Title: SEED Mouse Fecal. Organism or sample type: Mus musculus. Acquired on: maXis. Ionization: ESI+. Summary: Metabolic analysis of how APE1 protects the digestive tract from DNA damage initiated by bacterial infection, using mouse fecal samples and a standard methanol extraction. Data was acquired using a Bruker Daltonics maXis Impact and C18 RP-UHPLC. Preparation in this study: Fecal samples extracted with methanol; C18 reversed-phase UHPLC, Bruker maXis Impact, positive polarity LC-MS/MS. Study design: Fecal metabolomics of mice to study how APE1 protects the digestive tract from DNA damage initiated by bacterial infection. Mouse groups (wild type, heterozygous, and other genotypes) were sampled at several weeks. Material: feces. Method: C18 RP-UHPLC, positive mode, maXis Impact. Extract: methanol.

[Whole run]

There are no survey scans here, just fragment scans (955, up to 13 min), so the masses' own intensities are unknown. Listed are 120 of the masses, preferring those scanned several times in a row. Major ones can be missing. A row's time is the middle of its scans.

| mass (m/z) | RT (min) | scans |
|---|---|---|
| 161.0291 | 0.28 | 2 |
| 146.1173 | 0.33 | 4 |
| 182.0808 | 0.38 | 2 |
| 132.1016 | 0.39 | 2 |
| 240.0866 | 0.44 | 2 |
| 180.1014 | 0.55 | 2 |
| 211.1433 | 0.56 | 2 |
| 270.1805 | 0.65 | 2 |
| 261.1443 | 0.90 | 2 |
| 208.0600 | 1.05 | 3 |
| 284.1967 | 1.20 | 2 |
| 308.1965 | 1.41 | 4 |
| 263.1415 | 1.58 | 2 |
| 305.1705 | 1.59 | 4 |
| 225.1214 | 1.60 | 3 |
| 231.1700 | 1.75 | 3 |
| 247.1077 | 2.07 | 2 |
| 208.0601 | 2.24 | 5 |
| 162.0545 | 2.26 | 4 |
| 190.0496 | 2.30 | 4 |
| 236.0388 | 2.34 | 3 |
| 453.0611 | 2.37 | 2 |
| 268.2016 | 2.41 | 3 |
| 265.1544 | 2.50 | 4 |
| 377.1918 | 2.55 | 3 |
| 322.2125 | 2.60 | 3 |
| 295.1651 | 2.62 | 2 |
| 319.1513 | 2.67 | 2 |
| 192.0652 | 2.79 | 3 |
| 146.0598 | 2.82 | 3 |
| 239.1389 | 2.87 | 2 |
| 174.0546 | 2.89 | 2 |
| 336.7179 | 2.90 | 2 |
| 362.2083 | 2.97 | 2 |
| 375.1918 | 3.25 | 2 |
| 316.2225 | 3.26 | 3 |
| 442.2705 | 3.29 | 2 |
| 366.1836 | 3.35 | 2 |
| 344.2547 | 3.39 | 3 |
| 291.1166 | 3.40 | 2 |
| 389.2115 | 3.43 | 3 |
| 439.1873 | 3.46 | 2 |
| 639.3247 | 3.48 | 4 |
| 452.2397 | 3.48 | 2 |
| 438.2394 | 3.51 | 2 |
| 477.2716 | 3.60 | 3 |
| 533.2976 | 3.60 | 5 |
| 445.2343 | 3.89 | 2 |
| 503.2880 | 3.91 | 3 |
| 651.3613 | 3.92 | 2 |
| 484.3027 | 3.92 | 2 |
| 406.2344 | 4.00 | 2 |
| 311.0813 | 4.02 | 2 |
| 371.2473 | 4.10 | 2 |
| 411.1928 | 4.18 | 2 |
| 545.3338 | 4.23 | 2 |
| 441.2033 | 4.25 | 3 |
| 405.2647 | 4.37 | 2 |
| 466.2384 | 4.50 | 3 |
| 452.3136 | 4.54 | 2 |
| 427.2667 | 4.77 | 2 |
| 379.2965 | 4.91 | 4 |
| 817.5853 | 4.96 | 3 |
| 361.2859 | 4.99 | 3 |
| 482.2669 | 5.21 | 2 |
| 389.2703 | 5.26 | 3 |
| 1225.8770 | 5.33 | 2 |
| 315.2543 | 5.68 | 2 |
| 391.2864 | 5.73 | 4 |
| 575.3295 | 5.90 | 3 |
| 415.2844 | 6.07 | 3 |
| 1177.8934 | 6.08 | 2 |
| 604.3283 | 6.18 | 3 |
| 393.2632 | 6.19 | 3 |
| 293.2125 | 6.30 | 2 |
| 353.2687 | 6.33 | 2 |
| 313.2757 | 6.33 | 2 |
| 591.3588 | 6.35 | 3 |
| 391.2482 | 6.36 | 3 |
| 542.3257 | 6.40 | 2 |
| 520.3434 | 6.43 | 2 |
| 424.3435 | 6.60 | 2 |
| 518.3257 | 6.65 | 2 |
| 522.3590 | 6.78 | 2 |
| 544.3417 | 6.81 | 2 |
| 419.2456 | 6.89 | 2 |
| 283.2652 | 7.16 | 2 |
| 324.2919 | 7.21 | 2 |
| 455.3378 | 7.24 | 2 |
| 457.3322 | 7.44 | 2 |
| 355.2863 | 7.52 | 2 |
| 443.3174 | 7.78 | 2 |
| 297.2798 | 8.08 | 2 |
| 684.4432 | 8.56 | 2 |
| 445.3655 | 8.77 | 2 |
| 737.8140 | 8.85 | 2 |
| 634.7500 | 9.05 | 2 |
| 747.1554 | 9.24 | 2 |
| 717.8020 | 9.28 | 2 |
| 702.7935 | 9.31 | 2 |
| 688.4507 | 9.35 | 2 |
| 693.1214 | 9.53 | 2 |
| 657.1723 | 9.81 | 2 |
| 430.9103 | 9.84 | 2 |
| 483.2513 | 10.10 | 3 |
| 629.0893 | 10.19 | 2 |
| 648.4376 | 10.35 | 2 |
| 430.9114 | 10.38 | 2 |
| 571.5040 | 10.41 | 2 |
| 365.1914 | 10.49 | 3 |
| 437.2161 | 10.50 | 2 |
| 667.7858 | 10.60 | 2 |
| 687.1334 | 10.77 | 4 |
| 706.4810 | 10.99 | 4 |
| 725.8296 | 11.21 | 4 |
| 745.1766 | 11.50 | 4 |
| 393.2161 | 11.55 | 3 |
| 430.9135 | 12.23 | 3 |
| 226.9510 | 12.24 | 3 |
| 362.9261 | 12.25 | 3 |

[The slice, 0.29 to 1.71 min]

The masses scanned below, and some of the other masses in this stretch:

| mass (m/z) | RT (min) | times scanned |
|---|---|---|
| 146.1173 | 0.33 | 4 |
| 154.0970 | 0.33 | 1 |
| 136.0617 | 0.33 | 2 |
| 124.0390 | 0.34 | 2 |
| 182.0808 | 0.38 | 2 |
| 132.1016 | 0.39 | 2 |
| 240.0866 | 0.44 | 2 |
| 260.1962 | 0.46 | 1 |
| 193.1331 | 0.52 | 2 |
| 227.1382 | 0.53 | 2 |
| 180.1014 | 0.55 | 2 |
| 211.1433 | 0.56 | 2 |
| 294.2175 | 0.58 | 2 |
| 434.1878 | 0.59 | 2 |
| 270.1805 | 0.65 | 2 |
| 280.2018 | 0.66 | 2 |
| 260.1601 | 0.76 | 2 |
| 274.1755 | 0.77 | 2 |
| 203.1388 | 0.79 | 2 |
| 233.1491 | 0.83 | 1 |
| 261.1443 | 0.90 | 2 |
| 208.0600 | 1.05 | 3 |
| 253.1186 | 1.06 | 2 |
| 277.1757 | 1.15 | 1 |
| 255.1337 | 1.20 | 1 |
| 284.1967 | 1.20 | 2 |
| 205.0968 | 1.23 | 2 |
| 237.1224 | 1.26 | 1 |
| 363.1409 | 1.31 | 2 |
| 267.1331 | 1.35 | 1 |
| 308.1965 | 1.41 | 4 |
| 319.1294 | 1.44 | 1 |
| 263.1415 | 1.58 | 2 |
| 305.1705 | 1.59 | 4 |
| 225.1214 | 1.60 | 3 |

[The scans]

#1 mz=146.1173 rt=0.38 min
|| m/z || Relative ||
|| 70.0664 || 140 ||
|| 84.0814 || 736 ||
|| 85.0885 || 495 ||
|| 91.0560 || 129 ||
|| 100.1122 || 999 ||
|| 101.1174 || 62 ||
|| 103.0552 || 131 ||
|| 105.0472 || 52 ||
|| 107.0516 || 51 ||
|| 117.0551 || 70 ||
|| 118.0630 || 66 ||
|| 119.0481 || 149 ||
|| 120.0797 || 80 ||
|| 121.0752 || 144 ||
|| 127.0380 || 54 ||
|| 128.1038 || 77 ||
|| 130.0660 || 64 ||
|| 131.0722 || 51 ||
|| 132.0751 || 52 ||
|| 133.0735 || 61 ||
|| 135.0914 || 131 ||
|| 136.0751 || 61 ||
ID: The ion is C7H16NO2+. Estimated probability 0.98. Likely class: Carboxylic acids and derivatives. A better scan would help confirm this.
Peak formulas, by exact mass:
70.0664 C4H8N+ (C3H8O2 lost)
84.0814 C5H10N+ (C2H6O2 lost)
100.1122 C6H14N+ (CH2O2 lost)

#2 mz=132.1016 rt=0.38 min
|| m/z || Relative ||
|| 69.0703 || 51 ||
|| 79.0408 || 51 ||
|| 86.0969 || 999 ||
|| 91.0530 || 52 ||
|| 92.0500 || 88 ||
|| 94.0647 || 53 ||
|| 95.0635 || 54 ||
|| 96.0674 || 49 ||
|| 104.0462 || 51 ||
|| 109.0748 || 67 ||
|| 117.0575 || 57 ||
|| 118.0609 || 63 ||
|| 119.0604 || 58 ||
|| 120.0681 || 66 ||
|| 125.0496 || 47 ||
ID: Likely formula C6H13NO2 ([M+H]+, ion C6H14NO2+). Estimated probability 0.91. Likely class: Carboxylic acids and derivatives.
Peak formulas, by exact mass:
69.0703 C5H9+ (CH5NO2 lost)
86.0969 C5H12N+ (CH2O2 lost)
Structure candidates for C6H13NO2 [M+H]+, most likely first:
Leucine, CC(C)CC(N)C(=O)O (0.13)
Norleucine, CCCCC(N)C(=O)O (0.07)
not listed (0.80)

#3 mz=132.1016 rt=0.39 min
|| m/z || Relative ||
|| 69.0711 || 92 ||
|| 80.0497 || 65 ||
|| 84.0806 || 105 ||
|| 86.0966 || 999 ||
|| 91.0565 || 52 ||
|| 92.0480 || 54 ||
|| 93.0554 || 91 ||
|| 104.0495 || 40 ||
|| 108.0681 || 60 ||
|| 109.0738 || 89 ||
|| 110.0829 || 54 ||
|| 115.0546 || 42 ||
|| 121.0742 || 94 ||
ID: Likely formula C6H13NO2 ([M+H]+, ion C6H14NO2+). Estimated probability 0.86. Likely class: Carboxylic acids and derivatives. A better scan would help confirm this.
Peak formulas, by exact mass:
69.0711 C5H9+ (CH5NO2 lost)
80.0497 C5H6N+
84.0806 C5H10N+ (CH4O2 lost)
86.0966 C5H12N+ (CH2O2 lost)
Structure candidates for C6H13NO2 [M+H]+, most likely first:
Isoleucine, CCC(C)C(N)C(=O)O (0.11)
Leucine, CC(C)CC(N)C(=O)O (0.09)
Norleucine, CCCCC(N)C(=O)O (0.04)
not listed (0.76)

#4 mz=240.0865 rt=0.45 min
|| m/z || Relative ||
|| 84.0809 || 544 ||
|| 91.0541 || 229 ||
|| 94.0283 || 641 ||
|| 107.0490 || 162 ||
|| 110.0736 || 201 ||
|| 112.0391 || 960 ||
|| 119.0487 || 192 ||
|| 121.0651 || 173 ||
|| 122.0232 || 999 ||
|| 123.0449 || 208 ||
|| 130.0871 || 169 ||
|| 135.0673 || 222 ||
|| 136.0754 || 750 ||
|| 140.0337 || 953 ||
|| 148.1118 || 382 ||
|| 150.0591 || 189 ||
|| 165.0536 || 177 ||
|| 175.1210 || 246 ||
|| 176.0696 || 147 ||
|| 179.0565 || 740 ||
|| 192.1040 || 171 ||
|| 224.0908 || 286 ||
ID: Likely formula C11H13NO5 ([M+H]+, ion C11H14NO5+). Estimated probability 0.94.
Peak formulas, by exact mass:
84.0809 C5H10N+ (C6H4O5 lost)
91.0541 C7H7+ (C4H7NO5 lost)
94.0283 C5H4NO+ (C6H10O4 lost)
107.0490 C7H7O+ (C4H7NO4 lost)
112.0391 C5H6NO2+ (C6H8O3 lost)
119.0487 C8H7O+ (C3H7NO4 lost)
121.0651 C8H9O+ (C3H5NO4 lost)
122.0232 C6H4NO2+ (C5H10O3 lost)
123.0449 C7H7O2+ (C4H7NO3 lost)
135.0673 C5H11O4+ (C6H3NO lost)
136.0754 C8H10NO+ (C3H4O4 lost)
140.0337 C6H6NO3+ (C5H8O2 lost)
165.0536 C9H9O3+ (C2H5NO2 lost)
176.0696 C10H10NO2+ (CH2O2 + H2O lost)

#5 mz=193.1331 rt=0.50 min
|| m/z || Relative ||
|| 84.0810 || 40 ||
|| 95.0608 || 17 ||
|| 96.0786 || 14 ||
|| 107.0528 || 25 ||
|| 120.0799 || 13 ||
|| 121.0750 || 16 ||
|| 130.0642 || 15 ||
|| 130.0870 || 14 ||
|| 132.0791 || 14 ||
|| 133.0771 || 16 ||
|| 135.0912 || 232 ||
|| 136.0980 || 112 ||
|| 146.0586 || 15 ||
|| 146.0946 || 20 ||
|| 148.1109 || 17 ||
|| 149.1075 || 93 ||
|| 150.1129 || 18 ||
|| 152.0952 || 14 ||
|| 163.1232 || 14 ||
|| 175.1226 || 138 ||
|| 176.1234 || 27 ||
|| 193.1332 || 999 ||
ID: Best ion formula, uncertain: C11H17N2O+. Estimated probability 0.85.
Peak formulas, by exact mass:
84.0810 C5H10N+ (C6H7NO lost)
95.0608 C5H7N2+ (C6H10O lost)
120.0799 C8H10N+ (C3H7NO lost)
121.0750 C7H9N2+ (C4H8O lost)
130.0642 C9H8N+
133.0771 C8H9N2+ (C3H8O lost)
135.0912 C8H11N2+ (C3H6O lost)
148.1109 C10H14N+ (CH3NO lost)
149.1075 C9H13N2+ (C2H4O lost)
163.1232 C10H15N2+ (CH2O lost)
175.1226 C11H15N2+ (H2O lost)
193.1332 C11H17N2O+ (precursor)

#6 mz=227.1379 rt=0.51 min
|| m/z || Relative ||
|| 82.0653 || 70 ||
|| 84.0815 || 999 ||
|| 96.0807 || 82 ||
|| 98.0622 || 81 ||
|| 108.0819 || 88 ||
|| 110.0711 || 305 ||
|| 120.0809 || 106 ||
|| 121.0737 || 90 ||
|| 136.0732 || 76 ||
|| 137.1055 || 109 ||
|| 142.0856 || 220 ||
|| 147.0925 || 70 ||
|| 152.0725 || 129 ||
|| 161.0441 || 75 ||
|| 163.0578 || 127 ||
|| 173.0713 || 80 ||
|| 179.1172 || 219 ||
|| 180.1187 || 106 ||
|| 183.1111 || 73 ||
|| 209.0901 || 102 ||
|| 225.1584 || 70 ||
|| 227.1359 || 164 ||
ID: Likely formula C11H18N2O3 ([M+H]+, ion C11H19N2O3+). Estimated probability 0.83. Likely class: Carboxylic acids and derivatives. A better scan would help confirm this.
Peak formulas, by exact mass:
82.0653 C5H8N+ (C6H11NO3 lost)
84.0815 C5H10N+ (C6H9NO3 lost)
96.0807 C6H10N+ (C5H9NO3 lost)
108.0819 C7H10N+ (C4H9NO3 lost)
120.0809 C8H10N+ (C3H9NO3 lost)
142.0856 C7H12NO2+ (C4H7NO lost)
147.0925 C9H11N2+
152.0725 C8H10NO2+ (C3H9NO lost)
179.1172 C10H15N2O+ (CH4O2 lost)

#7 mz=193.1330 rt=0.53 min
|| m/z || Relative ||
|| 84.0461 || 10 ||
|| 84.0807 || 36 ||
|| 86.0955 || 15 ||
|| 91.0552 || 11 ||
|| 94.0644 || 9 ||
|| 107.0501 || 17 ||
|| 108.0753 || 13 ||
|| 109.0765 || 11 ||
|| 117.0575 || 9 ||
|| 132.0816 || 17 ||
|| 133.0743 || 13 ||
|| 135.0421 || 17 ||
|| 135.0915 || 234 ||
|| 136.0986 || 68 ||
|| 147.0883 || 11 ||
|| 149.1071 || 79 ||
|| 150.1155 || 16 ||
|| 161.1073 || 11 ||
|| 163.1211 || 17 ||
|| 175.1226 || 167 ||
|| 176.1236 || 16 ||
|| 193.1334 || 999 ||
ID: Best ion formula, uncertain: C11H17N2O+. Estimated probability 0.85.
Peak formulas, by exact mass:
84.0461 C4H6NO+ (C7H11N lost)
84.0807 C5H10N+ (C6H7NO lost)
86.0955 C5H12N+ (C6H5NO lost)
91.0552 C7H7+ (C4H10N2O lost)
107.0501 C7H7O+ (C4H10N2 lost)
109.0765 C6H9N2+ (C5H8O lost)
132.0816 C9H10N+ (C2H7NO lost)
135.0915 C8H11N2+ (C3H6O lost)
149.1071 C9H13N2+ (C2H4O lost)
161.1073 C10H13N2+ (CH4O lost)
175.1226 C11H15N2+ (H2O lost)
193.1334 C11H17N2O+ (precursor)

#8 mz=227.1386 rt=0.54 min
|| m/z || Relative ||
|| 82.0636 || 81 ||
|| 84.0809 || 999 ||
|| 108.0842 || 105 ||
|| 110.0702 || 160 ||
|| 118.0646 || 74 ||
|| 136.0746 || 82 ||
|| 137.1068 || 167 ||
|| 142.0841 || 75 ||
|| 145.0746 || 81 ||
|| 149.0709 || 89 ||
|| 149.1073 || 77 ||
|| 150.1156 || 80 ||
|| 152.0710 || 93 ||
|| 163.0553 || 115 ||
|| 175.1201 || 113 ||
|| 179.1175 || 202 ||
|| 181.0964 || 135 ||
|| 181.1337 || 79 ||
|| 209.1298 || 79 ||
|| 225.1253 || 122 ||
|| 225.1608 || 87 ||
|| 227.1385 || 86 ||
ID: Best ion formula, uncertain: C11H19N2O3+. Estimated probability 0.89. Likely class: Carboxylic acids and derivatives. A better scan would help confirm this.
Peak formulas, by exact mass:
82.0636 C5H8N+ (C6H11NO3 lost)
84.0809 C5H10N+ (C6H9NO3 lost)
118.0646 C8H8N+
136.0746 C8H10NO+ (C3H9NO2 lost)
137.1068 C8H13N2+ (C3H6O3 lost)
149.0709 C8H9N2O+
149.1073 C9H13N2+ (C2H6O3 lost)
152.0710 C8H10NO2+ (C3H9NO lost)
179.1175 C10H15N2O+ (CH4O2 lost)
181.0964 C9H13N2O2+ (C2H6O lost)
181.1337 C10H17N2O+ (CH2O2 lost)
209.1298 C11H17N2O2+ (H2O lost)
227.1385 C11H19N2O3+ (precursor)

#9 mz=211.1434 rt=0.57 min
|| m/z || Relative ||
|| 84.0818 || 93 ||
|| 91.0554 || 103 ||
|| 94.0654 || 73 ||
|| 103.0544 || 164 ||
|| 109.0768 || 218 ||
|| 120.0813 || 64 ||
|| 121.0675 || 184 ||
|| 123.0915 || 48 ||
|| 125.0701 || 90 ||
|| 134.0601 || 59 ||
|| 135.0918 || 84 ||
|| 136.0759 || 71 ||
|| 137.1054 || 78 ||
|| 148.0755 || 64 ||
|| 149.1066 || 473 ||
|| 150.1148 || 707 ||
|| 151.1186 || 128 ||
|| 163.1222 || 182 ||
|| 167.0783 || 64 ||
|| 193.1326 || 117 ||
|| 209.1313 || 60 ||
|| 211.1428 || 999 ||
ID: Likely formula C11H18N2O2 ([M+H]+, ion C11H19N2O2+). Estimated probability 0.88.
Peak formulas, by exact mass:
84.0818 C5H10N+ (C6H9NO2 lost)
91.0554 C7H7+ (C4H12N2O2 lost)
94.0654 C6H8N+ (C5H11NO2 lost)
103.0544 C8H7+
109.0768 C6H9N2+ (C5H10O2 lost)
120.0813 C8H10N+ (C3H9NO2 lost)
123.0915 C7H11N2+ (C4H8O2 lost)
125.0701 C6H9N2O+ (C5H10O lost)
134.0601 C8H8NO+
135.0918 C8H11N2+ (C3H8O2 lost)
136.0759 C8H10NO+ (C3H9NO lost)
148.0755 C9H10NO+
149.1066 C9H13N2+ (C2H6O2 lost)
163.1222 C10H15N2+ (CH4O2 lost)
193.1326 C11H17N2O+ (H2O lost)
211.1428 C11H19N2O2+ (precursor)

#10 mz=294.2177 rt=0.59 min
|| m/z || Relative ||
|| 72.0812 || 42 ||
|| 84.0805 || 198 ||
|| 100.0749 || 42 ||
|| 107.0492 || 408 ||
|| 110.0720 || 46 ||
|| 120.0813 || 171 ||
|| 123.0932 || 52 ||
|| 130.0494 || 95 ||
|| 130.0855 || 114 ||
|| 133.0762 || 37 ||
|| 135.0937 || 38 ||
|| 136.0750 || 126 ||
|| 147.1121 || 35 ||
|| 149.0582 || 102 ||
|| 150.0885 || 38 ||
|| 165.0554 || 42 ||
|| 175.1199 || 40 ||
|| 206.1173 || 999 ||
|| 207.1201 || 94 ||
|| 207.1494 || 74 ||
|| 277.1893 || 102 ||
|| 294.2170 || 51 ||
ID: Best ion formula, uncertain: C16H28N3O2+. Estimated probability 0.57.
Peak formulas, by exact mass:
72.0812 C4H10N+
84.0805 C5H10N+
100.0749 C5H10NO+ (C11H18N2O lost)
107.0492 C7H7O+ (C9H21N3O lost)
110.0720 C5H8N3+ (C11H20O2 lost)
120.0813 C8H10N+ (C8H18N2O2 lost)
123.0932 C7H11N2+ (C9H17NO2 lost)
130.0855 C6H12NO2+ (C10H16N2 lost)
136.0750 C8H10NO+ (C8H18N2O lost)
206.1173 C12H16NO2+ (C4H12N2 lost)
207.1494 C12H19N2O+ (C4H9NO lost)
277.1893 C16H25N2O2+ (NH3 lost)
294.2170 C16H28N3O2+ (precursor)
Structure candidates for C16H27N3O2 [M+H]+, most likely first:
NCCCCNCCCNC(=O)CCc1ccc(O)cc1 (in silico) (0.14)
not listed (0.86)

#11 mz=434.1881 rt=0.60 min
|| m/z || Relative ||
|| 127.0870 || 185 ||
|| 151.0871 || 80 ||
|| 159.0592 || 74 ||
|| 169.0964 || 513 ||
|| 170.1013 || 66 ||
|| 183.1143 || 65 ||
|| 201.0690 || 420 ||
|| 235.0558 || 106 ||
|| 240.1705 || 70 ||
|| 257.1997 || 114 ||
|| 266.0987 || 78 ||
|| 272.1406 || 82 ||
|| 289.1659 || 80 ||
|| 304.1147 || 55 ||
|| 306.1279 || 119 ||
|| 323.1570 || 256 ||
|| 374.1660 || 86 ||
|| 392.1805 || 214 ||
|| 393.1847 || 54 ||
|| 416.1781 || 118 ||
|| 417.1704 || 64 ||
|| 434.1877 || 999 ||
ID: Likely formula C17H31N5O4S2 ([M+H]+, ion C17H32N5O4S2+). Estimated probability 0.83.
Peak formulas, by exact mass:
127.0870 C6H11N2O+
151.0871 C8H11N2O+
159.0592 C6H11N2OS+
183.1143 C9H15N2O2+
240.1705 C12H22N3O2+ (C5H10N2O2S2 lost)
257.1997 C12H25N4O2+ (C5H7NO2S2 lost)
306.1279 C15H20N3O2S+
374.1660 C15H28N5O2S2+ (C2H4O2 lost)
392.1805 C15H30N5O3S2+ (C2H2O lost)
416.1781 C17H30N5O3S2+ (H2O lost)
434.1877 C17H32N5O4S2+ (precursor)

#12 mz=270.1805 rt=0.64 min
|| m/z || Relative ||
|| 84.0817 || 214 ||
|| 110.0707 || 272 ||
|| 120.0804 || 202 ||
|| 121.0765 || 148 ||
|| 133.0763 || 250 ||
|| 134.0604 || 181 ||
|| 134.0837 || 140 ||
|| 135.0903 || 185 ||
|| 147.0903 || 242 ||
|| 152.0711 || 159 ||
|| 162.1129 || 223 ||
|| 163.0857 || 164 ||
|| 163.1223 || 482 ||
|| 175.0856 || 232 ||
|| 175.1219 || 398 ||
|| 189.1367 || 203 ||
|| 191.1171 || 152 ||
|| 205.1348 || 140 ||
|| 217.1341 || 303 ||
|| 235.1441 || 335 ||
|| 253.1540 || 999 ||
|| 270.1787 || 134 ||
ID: Losses from the precursor: NH3 to 253.1540, H2O + NH3 to 235.1441. Formula candidates: C13H24N3O3+, score 0.82. The first would be C13H23N3O3 as [M+H]+. Under C13H24N3O3+: fragment formulas: 253.1540 C13H21N2O3+, 235.1441 C13H19N2O2+, 217.1341 C13H17N2O+, 205.1348 C12H17N2O+, 191.1171 C11H15N2O+, 175.1219 C11H15N2+, 175.0856 C10H11N2O+, 163.1223 C10H15N2+, 162.1129 C7H16NO3+, 152.0711 C8H10NO2+, 134.0604 C8H8NO+, 133.0763 C8H9N2+, 121.0765 C7H9N2+, 120.0804 C8H10N+, 110.0707 C5H8N3+, 84.0817 C5H10N+.

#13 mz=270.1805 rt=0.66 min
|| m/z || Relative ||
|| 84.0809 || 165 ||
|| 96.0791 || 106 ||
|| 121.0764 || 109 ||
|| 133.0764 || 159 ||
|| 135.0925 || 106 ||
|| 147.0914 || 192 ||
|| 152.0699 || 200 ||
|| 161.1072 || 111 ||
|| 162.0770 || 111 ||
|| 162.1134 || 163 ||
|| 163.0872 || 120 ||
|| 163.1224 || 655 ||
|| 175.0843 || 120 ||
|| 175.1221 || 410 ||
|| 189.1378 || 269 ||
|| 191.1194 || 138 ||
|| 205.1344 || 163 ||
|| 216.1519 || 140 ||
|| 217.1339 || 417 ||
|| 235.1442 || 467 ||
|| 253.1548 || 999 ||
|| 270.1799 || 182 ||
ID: Losses from the precursor: NH3 to 253.1548, H2O + NH3 to 235.1442. Formula candidates: C13H24N3O3+, score 0.85. The first would be C13H23N3O3 as [M+H]+. Under C13H24N3O3+: fragments: 253.1548 C13H21N2O3+, 235.1442 C13H19N2O2+, 217.1339 C13H17N2O+, 216.1519 C13H18N3+, 205.1344 C12H17N2O+, 191.1194 C11H15N2O+, 189.1378 C12H17N2+, 175.1221 C11H15N2+, 163.1224 C10H15N2+, 162.1134 C7H16NO3+, 161.1072 C10H13N2+, 152.0699 C8H10NO2+, 147.0914 C9H11N2+, 135.0925 C8H11N2+, 133.0764 C8H9N2+, 121.0764 C7H9N2+, 84.0809 C5H10N+.

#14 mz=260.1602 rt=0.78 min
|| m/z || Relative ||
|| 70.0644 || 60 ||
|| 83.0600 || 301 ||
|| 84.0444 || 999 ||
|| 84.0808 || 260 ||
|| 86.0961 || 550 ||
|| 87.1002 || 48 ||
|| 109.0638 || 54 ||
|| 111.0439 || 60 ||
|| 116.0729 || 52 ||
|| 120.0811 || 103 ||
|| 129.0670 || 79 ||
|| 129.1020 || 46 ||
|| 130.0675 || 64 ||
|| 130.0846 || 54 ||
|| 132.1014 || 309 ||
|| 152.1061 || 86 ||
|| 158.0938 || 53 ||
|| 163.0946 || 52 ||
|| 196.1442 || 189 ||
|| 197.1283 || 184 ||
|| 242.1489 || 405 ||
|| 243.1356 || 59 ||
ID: Tentatively Gln-Leu, CC(C)CC(NC(=O)C(N)CCC(N)=O)C(=O)O or a related isomer (C11H21N3O4, [M+H]+). Estimated probability 0.52. Likely class: Carboxylic acids and derivatives.
Peak formulas, by exact mass:
70.0644 C4H8N+ (C7H14N2O4 lost)
83.0600 C4H7N2+ (C7H15NO4 lost)
84.0444 C4H6NO+ (C7H16N2O3 lost)
84.0808 C5H10N+ (C6H12N2O4 lost)
86.0961 C5H12N+ (C6H10N2O4 lost)
111.0439 C6H7O2+ (C5H15N3O2 lost)
120.0811 C8H10N+
129.0670 C5H9N2O2+ (C6H13NO2 lost)
129.1020 C6H13N2O+ (C5H9NO3 lost)
132.1014 C6H14NO2+ (C5H8N2O2 lost)
152.1061 C9H14NO+ (C2H8N2O3 lost)
158.0938 C6H12N3O2+ (C5H10O2 lost)
196.1442 C10H18N3O+ (CH2O2 + H2O lost)
197.1283 C10H17N2O2+ (CH5NO2 lost)
242.1489 C11H20N3O3+ (H2O lost)
243.1356 C11H19N2O4+ (NH3 lost)

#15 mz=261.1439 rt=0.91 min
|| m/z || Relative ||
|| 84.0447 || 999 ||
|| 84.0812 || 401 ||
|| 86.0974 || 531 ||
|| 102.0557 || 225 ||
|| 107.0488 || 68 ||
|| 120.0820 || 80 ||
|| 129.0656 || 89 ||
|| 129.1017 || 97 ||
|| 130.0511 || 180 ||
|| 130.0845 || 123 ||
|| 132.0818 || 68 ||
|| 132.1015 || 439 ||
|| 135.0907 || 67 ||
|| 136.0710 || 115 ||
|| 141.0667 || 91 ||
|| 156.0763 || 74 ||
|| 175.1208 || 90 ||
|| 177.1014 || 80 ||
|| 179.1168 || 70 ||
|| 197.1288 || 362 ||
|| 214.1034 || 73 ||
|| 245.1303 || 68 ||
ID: Likely formula C11H20N2O5 ([M+H]+, ion C11H21N2O5+). Estimated probability 0.79. Likely class: Carboxylic acids and derivatives.
Peak formulas, by exact mass:
84.0447 C4H6NO+ (C7H15NO4 lost)
84.0812 C5H10N+ (C6H11NO5 lost)
86.0974 C5H12N+ (C6H9NO5 lost)
102.0557 C4H8NO2+ (C7H13NO3 lost)
107.0488 C7H7O+
120.0820 C8H10N+
129.0656 C5H9N2O2+ (C6H12O3 lost)
129.1017 C6H13N2O+ (C5H8O4 lost)
130.0511 C5H8NO3+ (C6H13NO2 lost)
132.0818 C9H10N+
132.1015 C6H14NO2+ (C5H7NO3 lost)
135.0907 C8H11N2+
141.0667 C6H9N2O2+ (C5H12O3 lost)
177.1014 C10H13N2O+
179.1168 C10H15N2O+
197.1288 C10H17N2O2+ (CH2O2 + H2O lost)
Structure candidates for C11H20N2O5 [M+H]+, most likely first:
Glu-Leu, CC(C)CC(NC(=O)C(N)CCC(=O)O)C(=O)O (0.15)
gamma-Glu-Ile, CCC(C)C(NC(=O)CCC(N)C(=O)O)C(=O)O (0.12)
2-[[(4S)-4-amino-4-carboxybutanoyl]amino]hexanoic acid, CCCCC(NC(=O)CCC(N)C(=O)O)C(=O)O (0.08)
glutamylisoleucine, CCC(C)C(NC(=O)C(N)CCC(=O)O)C(=O)O (0.06)
not listed (0.59)

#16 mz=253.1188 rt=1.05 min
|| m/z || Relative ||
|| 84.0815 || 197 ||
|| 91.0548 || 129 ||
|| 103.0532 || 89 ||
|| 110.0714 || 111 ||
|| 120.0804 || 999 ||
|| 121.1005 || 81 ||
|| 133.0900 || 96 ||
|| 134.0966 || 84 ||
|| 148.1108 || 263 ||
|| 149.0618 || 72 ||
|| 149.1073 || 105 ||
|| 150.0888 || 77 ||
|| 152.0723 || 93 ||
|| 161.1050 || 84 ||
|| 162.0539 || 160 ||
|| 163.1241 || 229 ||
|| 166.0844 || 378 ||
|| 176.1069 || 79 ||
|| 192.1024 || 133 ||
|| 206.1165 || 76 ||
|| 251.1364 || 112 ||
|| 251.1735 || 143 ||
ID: Likely formula C12H16N2O4 ([M+H]+, ion C12H17N2O4+). A better scan would help confirm this. Estimated probability 0.89.
Peak formulas, by exact mass:
84.0815 C5H10N+ (C7H7NO4 lost)
91.0548 C7H7+ (C5H10N2O4 lost)
103.0532 C8H7+ (C4H10N2O4 lost)
120.0804 C8H10N+ (C4H7NO4 lost)
121.1005 C9H13+ (C3H4N2O4 lost)
134.0966 C9H12N+ (C3H5NO4 lost)
148.1108 C10H14N+ (C2H3NO4 lost)
149.0618 C9H9O2+ (C3H8N2O2 lost)
149.1073 C9H13N2+ (C3H4O4 lost)
152.0723 C8H10NO2+ (C4H7NO2 lost)
162.0539 C9H8NO2+ (C3H9NO2 lost)
163.1241 C10H15N2+ (C2H2O4 lost)
176.1069 C11H14NO+ (CH3NO3 lost)
192.1024 C11H14NO2+ (CH3NO2 lost)

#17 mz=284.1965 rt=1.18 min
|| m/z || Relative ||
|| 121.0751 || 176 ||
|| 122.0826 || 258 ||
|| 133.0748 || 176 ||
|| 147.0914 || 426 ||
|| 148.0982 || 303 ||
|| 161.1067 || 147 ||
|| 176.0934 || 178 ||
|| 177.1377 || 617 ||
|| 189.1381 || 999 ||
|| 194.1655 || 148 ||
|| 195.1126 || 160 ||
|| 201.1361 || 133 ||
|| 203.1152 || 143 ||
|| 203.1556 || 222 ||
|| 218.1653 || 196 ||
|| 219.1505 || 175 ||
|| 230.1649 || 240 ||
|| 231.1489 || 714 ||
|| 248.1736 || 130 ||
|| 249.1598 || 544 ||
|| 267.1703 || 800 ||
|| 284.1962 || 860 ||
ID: Likely formula C14H25N3O3 ([M+H]+, ion C14H26N3O3+). Estimated probability 0.83. Likely class: Diazines.
Peak formulas, by exact mass:
121.0751 C7H9N2+ (C7H17NO3 lost)
122.0826 C4H12NO3+ (C10H14N2 lost)
133.0748 C8H9N2+
147.0914 C9H11N2+
148.0982 C6H14NO3+ (C8H12N2 lost)
177.1377 C11H17N2+ (C3H9NO3 lost)
189.1381 C12H17N2+
194.1655 C11H20N3+ (C3H6O3 lost)
195.1126 C10H15N2O2+ (C4H11NO lost)
203.1556 C13H19N2+
218.1653 C13H20N3+
219.1505 C13H19N2O+
230.1649 C14H20N3+ (3 H2O lost)
231.1489 C14H19N2O+ (2 H2O + NH3 lost)
249.1598 C14H21N2O2+ (H2O + NH3 lost)
267.1703 C14H23N2O3+ (NH3 lost)

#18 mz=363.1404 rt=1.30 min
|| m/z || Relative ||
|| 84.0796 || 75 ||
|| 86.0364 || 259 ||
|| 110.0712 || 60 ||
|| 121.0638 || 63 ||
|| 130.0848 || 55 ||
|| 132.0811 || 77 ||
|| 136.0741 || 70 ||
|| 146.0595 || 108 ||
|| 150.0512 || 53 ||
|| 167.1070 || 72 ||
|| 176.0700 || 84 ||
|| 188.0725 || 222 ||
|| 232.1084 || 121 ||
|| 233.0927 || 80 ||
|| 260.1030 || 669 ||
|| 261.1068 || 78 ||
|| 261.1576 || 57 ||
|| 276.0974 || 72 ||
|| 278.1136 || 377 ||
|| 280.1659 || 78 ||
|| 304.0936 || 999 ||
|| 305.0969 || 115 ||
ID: By mass alone: 84.0796 C5H10N+. Formula candidates: C14H23N2O9+, score 0.19.

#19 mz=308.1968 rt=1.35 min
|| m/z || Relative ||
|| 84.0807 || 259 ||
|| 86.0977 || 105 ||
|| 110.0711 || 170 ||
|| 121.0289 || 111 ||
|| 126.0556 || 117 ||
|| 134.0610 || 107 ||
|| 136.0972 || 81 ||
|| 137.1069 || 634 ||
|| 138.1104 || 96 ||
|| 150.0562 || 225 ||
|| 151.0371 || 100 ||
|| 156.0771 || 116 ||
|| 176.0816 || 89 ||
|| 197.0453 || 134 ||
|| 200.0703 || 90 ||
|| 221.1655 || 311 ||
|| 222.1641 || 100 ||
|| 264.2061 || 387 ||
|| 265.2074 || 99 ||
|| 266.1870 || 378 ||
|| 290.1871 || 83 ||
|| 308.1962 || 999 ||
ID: Likely formula C16H25N3O3 ([M+H]+, ion C16H26N3O3+). A better scan would help confirm this. Estimated probability 0.70.
Peak formulas, by exact mass:
84.0807 C5H10N+
86.0977 C5H12N+
110.0711 C5H8N3+ (C11H18O3 lost)
121.0289 C7H5O2+ (C9H21N3O lost)
126.0556 C6H8NO2+ (C10H18N2O lost)
134.0610 C8H8NO+ (C8H18N2O2 lost)
136.0972 C5H14NO3+ (C11H12N2 lost)
137.1069 C8H13N2+ (C8H13NO3 lost)
150.0562 C8H8NO2+ (C8H18N2O lost)
156.0771 C6H10N3O2+ (C10H16O lost)
176.0816 C9H10N3O+ (C7H16O2 lost)
221.1655 C13H21N2O+ (C3H5NO2 lost)
264.2061 C15H26N3O+ (CO2 lost)
266.1870 C14H24N3O2+ (C2H2O lost)
290.1871 C16H24N3O2+ (H2O lost)
308.1962 C16H26N3O3+ (precursor)

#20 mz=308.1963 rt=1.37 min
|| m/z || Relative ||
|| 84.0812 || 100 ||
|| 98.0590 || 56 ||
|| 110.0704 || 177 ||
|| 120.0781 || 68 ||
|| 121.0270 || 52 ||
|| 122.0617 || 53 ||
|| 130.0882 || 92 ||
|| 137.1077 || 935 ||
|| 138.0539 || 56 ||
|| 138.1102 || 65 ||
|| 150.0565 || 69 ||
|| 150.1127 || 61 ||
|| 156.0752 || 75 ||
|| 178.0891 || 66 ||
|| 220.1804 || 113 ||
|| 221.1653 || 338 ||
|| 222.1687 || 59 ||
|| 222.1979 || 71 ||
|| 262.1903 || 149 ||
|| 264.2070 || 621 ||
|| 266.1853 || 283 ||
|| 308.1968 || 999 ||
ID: Best ion formula, uncertain: C16H26N3O3+. A better scan would help confirm this. Estimated probability 0.69.
Peak formulas, by exact mass:
84.0812 C5H10N+
98.0590 C5H8NO+
110.0704 C5H8N3+ (C11H18O3 lost)
120.0781 C3H10N3O2+ (C13H16O lost)
122.0617 C7H8NO+ (C9H18N2O2 lost)
130.0882 C6H12NO2+ (C10H14N2O lost)
137.1077 C8H13N2+ (C8H13NO3 lost)
138.0539 C7H8NO2+ (C9H18N2O lost)
150.0565 C8H8NO2+ (C8H18N2O lost)
150.1127 C6H16NO3+ (C10H10N2 lost)
220.1804 C13H22N3+ (C3H4O3 lost)
221.1653 C13H21N2O+ (C3H5NO2 lost)
222.1979 C13H24N3+ (C3H2O3 lost)
262.1903 C15H24N3O+ (CH2O2 lost)
264.2070 C15H26N3O+ (CO2 lost)
266.1853 C14H24N3O2+ (C2H2O lost)
308.1968 C16H26N3O3+ (precursor)

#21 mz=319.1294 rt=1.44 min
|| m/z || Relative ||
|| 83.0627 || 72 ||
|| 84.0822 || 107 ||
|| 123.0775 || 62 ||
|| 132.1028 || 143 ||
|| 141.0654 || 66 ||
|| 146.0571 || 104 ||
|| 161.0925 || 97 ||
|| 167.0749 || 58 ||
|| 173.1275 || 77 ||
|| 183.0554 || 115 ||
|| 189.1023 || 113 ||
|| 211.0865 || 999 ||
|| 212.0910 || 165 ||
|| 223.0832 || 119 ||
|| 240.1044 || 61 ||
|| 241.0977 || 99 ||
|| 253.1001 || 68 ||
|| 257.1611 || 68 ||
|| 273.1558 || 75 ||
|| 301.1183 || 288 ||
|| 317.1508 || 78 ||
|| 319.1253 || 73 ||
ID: Losses from the precursor: H2O to 301.1183. Formula candidates: C16H19N2O5+, score 0.83. The first would be C16H18N2O5 as [M+H]+. Under C16H19N2O5+: peaks explained: 301.1183 C16H17N2O4+, 253.1001 C15H13N2O2+, 241.0977 C14H13N2O2+, 240.1044 C15H14NO2+, 211.0865 C13H11N2O+, 189.1023 C11H13N2O+, 183.0554 C11H7N2O+, 161.0925 C6H13N2O3+, 141.0654 C6H9N2O2+, 132.1028 C6H14NO2+, 123.0775 C3H11N2O3+, 84.0822 C5H10N+.

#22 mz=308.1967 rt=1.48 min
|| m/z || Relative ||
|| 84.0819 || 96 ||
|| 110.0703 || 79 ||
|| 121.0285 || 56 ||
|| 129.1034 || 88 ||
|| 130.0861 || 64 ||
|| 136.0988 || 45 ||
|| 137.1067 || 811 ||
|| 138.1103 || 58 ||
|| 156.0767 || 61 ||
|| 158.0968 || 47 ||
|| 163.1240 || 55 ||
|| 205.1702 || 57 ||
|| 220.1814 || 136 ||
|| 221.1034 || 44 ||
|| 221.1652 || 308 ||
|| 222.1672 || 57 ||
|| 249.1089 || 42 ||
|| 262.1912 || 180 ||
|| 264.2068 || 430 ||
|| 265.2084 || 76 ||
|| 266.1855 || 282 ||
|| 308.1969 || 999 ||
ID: Best ion formula, uncertain: C16H26N3O3+. A better scan would help confirm this. Estimated probability 0.71.
Peak formulas, by exact mass:
84.0819 C5H10N+
110.0703 C5H8N3+ (C11H18O3 lost)
121.0285 C7H5O2+ (C9H21N3O lost)
129.1034 C6H13N2O+ (C10H13NO2 lost)
130.0861 C6H12NO2+ (C10H14N2O lost)
136.0988 C5H14NO3+ (C11H12N2 lost)
137.1067 C8H13N2+ (C8H13NO3 lost)
156.0767 C6H10N3O2+ (C10H16O lost)
158.0968 C11H12N+ (C5H14N2O3 lost)
163.1240 C10H15N2+ (C6H11NO3 lost)
205.1702 C13H21N2+ (C3H5NO3 lost)
220.1814 C13H22N3+ (C3H4O3 lost)
221.1652 C13H21N2O+ (C3H5NO2 lost)
262.1912 C15H24N3O+ (CH2O2 lost)
264.2068 C15H26N3O+ (CO2 lost)
266.1855 C14H24N3O2+ (C2H2O lost)
308.1969 C16H26N3O3+ (precursor)

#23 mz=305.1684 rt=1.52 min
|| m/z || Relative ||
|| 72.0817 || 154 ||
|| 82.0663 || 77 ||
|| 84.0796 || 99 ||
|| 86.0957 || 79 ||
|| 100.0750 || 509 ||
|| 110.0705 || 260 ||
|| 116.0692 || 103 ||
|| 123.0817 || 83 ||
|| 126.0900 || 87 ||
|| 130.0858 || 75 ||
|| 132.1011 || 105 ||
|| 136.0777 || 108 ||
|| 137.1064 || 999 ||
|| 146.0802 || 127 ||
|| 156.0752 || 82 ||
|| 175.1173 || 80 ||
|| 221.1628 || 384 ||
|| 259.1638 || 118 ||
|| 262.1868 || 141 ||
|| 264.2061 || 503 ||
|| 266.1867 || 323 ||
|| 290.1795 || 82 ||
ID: Likely formula C13H24N2O6 ([M+H]+, ion C13H25N2O6+). Estimated probability 0.85.
Peak formulas, by exact mass:
72.0817 C4H10N+
82.0663 C5H8N+
84.0796 C5H10N+
86.0957 C5H12N+
100.0750 C5H10NO+
116.0692 C5H10NO2+ (C8H15NO4 lost)
123.0817 C8H11O+ (C5H14N2O5 lost)
126.0900 C7H12NO+ (C6H13NO5 lost)
130.0858 C6H12NO2+ (C7H13NO4 lost)
132.1011 C6H14NO2+ (C7H11NO4 lost)
136.0777 C8H10NO+
137.1064 C8H13N2+ (C5H12O6 lost)
146.0802 C6H12NO3+ (C7H13NO3 lost)
259.1638 C12H23N2O4+ (CH2O2 lost)

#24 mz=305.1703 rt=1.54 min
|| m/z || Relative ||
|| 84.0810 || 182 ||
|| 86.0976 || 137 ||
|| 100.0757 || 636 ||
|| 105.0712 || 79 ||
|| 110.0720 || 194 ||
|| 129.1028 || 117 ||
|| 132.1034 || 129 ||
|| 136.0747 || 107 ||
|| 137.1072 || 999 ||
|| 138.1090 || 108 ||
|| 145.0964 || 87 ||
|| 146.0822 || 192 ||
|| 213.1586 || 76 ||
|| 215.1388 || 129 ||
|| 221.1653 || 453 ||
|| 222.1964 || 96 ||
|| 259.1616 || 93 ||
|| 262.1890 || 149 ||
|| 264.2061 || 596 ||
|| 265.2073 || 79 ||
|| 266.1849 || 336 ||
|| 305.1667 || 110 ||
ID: Likely formula C13H24N2O6 ([M+H]+, ion C13H25N2O6+). Estimated probability 0.85.
Peak formulas, by exact mass:
84.0810 C5H10N+
86.0976 C5H12N+
100.0757 C5H10NO+
105.0712 C8H9+
129.1028 C6H13N2O+ (C7H12O5 lost)
132.1034 C6H14NO2+ (C7H11NO4 lost)
136.0747 C8H10NO+
137.1072 C8H13N2+ (C5H12O6 lost)
145.0964 C6H13N2O2+ (C7H12O4 lost)
146.0822 C6H12NO3+ (C7H13NO3 lost)
213.1586 C11H21N2O2+ (C2H4O4 lost)
215.1388 C10H19N2O3+ (C3H6O3 lost)

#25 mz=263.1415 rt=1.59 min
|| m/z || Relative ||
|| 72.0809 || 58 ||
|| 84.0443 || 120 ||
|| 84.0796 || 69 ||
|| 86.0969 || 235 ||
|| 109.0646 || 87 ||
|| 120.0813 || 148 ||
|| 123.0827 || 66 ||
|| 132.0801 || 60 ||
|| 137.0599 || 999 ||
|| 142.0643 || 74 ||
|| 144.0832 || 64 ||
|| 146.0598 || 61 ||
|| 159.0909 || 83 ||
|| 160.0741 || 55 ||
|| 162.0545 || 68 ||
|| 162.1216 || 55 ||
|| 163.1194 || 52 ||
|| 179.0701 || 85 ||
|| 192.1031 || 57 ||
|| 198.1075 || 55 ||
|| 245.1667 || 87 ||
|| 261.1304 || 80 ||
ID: Likely formula C11H22N2O3S ([M+H]+, ion C11H23N2O3S+). Estimated probability 0.81. Likely class: Carboxylic acids and derivatives. A better scan would help confirm this.
Peak formulas, by exact mass:
72.0809 C4H10N+ (C7H13NO3S lost)
84.0443 C4H6NO+ (C7H17NO2S lost)
84.0796 C5H10N+ (C6H13NO3S lost)
86.0969 C5H12N+ (C6H11NO3S lost)
109.0646 C7H9O+
120.0813 C8H10N+
132.0801 C9H10N+
137.0599 C8H9O2+
142.0643 C10H8N+
144.0832 C7H14NS+ (C4H9NO3 lost)
159.0909 C10H11N2+

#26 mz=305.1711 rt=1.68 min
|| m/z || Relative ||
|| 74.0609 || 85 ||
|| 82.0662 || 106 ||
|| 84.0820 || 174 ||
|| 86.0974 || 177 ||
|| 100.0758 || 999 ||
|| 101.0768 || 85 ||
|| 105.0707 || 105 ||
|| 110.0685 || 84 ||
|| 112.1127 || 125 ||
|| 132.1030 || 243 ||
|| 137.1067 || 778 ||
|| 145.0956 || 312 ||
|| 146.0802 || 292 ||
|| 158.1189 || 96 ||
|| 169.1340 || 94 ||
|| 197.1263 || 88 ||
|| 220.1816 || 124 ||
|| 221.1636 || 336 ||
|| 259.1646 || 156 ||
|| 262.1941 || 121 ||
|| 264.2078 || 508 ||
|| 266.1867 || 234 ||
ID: Likely formula C13H24N2O6 ([M+H]+, ion C13H25N2O6+). Estimated probability 0.87.
Peak formulas, by exact mass:
74.0609 C3H8NO+
82.0662 C5H8N+
84.0820 C5H10N+
86.0974 C5H12N+
100.0758 C5H10NO+
105.0707 C8H9+
112.1127 C7H14N+ (C6H11NO6 lost)
132.1030 C6H14NO2+ (C7H11NO4 lost)
137.1067 C8H13N2+ (C5H12O6 lost)
146.0802 C6H12NO3+ (C7H13NO3 lost)
158.1189 C8H16NO2+ (C5H9NO4 lost)
169.1340 C9H17N2O+ (C4H8O5 lost)
259.1646 C12H23N2O4+ (CH2O2 lost)

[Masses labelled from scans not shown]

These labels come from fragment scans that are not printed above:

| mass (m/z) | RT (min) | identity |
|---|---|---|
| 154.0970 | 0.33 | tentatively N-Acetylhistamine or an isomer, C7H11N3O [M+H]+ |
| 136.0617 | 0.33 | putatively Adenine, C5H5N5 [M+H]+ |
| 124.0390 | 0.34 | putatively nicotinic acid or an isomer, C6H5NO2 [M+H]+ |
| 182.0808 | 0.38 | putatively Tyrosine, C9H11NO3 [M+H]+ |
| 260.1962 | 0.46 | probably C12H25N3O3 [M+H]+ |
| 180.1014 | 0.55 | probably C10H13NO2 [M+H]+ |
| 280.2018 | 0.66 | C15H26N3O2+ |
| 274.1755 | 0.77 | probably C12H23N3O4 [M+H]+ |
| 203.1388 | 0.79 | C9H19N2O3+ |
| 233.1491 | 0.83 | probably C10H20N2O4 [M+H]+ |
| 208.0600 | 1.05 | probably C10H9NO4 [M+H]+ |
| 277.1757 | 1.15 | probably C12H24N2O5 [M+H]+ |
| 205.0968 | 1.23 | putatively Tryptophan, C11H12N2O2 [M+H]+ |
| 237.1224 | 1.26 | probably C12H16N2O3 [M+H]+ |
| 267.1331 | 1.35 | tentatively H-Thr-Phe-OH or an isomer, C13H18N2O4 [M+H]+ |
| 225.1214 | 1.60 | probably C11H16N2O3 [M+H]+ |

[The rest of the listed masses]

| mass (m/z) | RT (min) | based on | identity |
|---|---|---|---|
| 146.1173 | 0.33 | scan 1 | probably C7H16NO2+ |
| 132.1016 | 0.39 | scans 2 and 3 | probably C6H13NO2 [M+H]+ |
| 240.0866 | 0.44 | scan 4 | probably C11H13NO5 [M+H]+ |
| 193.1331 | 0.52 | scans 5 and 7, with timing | probably [M+H-H2O]+ of the molecule that gives 211.1433 (C11H18N2O2) |
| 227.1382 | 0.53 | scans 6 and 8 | probably C11H18N2O3 [M+H]+ |
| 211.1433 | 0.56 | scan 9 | probably C11H18N2O2 [M+H]+ |
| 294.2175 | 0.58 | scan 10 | tentatively C16H28N3O2+ |
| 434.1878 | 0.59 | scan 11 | probably C17H31N5O4S2 [M+H]+ |
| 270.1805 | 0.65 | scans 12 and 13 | unassigned |
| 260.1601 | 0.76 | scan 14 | tentatively Gln-Leu or an isomer, C11H21N3O4 [M+H]+ |
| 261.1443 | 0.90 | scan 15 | probably C11H20N2O5 [M+H]+ |
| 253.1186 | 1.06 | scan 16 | probably C12H16N2O4 [M+H]+ |
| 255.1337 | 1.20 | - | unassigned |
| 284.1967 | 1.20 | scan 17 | probably C14H25N3O3 [M+H]+ |
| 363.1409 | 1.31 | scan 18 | unassigned |
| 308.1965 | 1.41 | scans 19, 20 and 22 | probably C16H25N3O3 [M+H]+ |
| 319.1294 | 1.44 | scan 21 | unassigned |
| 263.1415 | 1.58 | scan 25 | probably C11H22N2O3S [M+H]+ |
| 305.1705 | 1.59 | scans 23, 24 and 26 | probably C13H24N2O6 [M+H]+ |

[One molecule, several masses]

- At 0.56 min, 2 masses probably come from one molecule, C11H18N2O2: 211.1433 [M+H]+ and 193.1331 [M+H-H2O]+.